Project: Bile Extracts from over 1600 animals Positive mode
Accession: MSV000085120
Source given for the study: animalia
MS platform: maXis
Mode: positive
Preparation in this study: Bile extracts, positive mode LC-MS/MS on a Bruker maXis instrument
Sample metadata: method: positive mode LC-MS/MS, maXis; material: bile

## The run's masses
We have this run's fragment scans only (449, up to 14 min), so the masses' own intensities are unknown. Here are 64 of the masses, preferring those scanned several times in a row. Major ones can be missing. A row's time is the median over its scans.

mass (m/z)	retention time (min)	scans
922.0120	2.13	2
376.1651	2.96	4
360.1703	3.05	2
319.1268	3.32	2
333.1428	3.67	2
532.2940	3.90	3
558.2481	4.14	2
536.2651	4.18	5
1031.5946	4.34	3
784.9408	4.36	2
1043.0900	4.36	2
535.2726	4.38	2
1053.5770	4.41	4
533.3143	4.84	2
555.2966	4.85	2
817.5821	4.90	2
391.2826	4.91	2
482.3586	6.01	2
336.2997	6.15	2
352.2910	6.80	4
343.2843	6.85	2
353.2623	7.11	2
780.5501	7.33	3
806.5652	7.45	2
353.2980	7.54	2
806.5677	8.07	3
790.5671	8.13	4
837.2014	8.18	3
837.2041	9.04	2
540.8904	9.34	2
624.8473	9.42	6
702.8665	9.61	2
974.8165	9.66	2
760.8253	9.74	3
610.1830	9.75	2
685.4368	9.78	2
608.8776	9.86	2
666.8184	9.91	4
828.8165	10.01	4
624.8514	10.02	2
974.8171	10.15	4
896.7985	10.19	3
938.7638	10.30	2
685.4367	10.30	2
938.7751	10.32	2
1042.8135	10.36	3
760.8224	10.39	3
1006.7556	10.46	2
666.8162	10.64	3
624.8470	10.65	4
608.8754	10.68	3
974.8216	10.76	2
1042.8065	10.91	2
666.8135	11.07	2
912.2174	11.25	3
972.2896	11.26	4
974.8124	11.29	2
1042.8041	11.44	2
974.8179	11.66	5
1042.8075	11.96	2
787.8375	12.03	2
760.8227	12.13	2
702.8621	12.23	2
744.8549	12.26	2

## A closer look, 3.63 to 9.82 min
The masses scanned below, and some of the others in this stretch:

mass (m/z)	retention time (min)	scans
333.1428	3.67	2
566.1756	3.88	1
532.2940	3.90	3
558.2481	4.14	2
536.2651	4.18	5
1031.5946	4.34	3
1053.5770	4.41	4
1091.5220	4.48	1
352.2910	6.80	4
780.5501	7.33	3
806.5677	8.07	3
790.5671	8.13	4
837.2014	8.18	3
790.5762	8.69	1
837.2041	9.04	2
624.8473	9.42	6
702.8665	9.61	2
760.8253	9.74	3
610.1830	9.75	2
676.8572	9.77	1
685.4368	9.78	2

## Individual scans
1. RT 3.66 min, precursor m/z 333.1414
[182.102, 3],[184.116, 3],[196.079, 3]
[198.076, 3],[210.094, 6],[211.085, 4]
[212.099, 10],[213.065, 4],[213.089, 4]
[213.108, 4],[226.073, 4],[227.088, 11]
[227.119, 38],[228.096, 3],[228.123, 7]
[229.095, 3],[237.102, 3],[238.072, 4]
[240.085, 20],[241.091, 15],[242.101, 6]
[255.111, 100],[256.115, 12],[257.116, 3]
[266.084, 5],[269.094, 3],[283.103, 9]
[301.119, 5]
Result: Assigned product ions: 301.119 C16H17N2O4+, 255.111 C15H15N2O2+, 242.101 C11H16NO5+, 240.085 C11H14NO5+, 227.119 C14H15N2O+, 213.089 C14H13O2+. Likely formula C17H20N2O5 ([M+H]+, ion C17H21N2O5+). (p = 0.86)

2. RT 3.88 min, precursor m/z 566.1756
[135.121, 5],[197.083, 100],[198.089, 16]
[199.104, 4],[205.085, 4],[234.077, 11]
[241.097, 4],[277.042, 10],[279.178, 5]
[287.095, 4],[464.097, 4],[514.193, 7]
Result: No confident formula. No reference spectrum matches.

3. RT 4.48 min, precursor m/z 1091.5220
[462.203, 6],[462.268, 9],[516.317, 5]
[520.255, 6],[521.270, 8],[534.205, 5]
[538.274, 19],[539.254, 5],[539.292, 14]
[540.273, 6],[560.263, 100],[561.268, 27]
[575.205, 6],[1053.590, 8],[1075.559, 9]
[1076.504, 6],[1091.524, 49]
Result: The ion is C52H89KN2NaO14S2+. Another ion of the same compound would help confirm this. Some main peaks are unassigned, so the spectrum may be mixed.

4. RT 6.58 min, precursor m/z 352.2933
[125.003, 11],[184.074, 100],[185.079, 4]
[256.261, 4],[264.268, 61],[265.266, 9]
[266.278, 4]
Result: Candidate ion formulas, none certain: C20H38N3O2+, score 0.16. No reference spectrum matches.

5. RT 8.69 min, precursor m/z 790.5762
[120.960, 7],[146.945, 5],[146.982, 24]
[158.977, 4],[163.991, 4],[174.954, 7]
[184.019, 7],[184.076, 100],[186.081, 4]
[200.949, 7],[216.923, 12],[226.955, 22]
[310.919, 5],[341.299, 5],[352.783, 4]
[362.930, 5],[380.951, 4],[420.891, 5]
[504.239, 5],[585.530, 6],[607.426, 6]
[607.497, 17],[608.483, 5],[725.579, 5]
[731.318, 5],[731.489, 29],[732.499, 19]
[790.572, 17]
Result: Best ion formula, uncertain: C46H81NO7P+. (p = 0.84) Likely class: Glycerophospholipids. This scan alone may not settle the call.

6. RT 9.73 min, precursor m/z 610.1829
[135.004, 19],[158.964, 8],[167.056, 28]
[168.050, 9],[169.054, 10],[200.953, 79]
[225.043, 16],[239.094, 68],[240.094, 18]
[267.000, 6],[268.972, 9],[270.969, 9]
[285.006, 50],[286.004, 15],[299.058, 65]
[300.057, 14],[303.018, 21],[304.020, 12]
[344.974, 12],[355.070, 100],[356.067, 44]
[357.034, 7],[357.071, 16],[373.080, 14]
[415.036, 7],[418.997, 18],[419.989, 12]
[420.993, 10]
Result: Reads as siloxane background ion. (p = 0.95)

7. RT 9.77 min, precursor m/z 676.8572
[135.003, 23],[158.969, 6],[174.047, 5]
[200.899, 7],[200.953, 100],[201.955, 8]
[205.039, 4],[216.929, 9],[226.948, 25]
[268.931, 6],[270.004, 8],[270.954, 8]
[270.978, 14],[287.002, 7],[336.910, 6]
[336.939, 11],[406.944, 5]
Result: Reads as inorganic or metal-containing ion. This scan alone may not settle the call. (p = 0.76)

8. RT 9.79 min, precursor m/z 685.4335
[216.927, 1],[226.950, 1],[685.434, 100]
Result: The ion is C42H63NaO4P+. Another ion of the same compound would help confirm this.

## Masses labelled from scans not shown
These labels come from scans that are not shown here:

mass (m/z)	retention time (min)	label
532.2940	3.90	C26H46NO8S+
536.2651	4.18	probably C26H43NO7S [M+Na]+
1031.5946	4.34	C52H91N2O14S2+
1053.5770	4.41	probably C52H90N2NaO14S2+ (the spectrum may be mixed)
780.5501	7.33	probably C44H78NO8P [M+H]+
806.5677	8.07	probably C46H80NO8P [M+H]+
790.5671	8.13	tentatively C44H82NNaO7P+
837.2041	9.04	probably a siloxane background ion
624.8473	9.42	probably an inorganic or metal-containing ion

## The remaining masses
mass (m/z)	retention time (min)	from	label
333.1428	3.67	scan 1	probably C17H20N2O5 [M+H]+
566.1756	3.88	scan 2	unassigned
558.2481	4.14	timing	probably [M+2Na-H]+ of the molecule that gives 536.2651 (C26H43NO7S)
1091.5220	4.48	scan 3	probably C52H89KN2NaO14S2+ (the spectrum may be mixed)
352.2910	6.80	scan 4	unassigned
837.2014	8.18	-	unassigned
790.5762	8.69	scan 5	tentatively C46H81NO7P+
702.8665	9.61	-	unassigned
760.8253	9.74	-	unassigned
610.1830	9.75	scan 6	probably a siloxane background ion
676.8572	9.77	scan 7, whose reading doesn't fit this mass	unassigned
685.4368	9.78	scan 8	probably C42H63NaO4P+

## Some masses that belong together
- At 4.18 min, 2 masses probably come from one molecule, C26H43NO7S: 536.2651 [M+Na]+ and 558.2481 [M+2Na-H]+.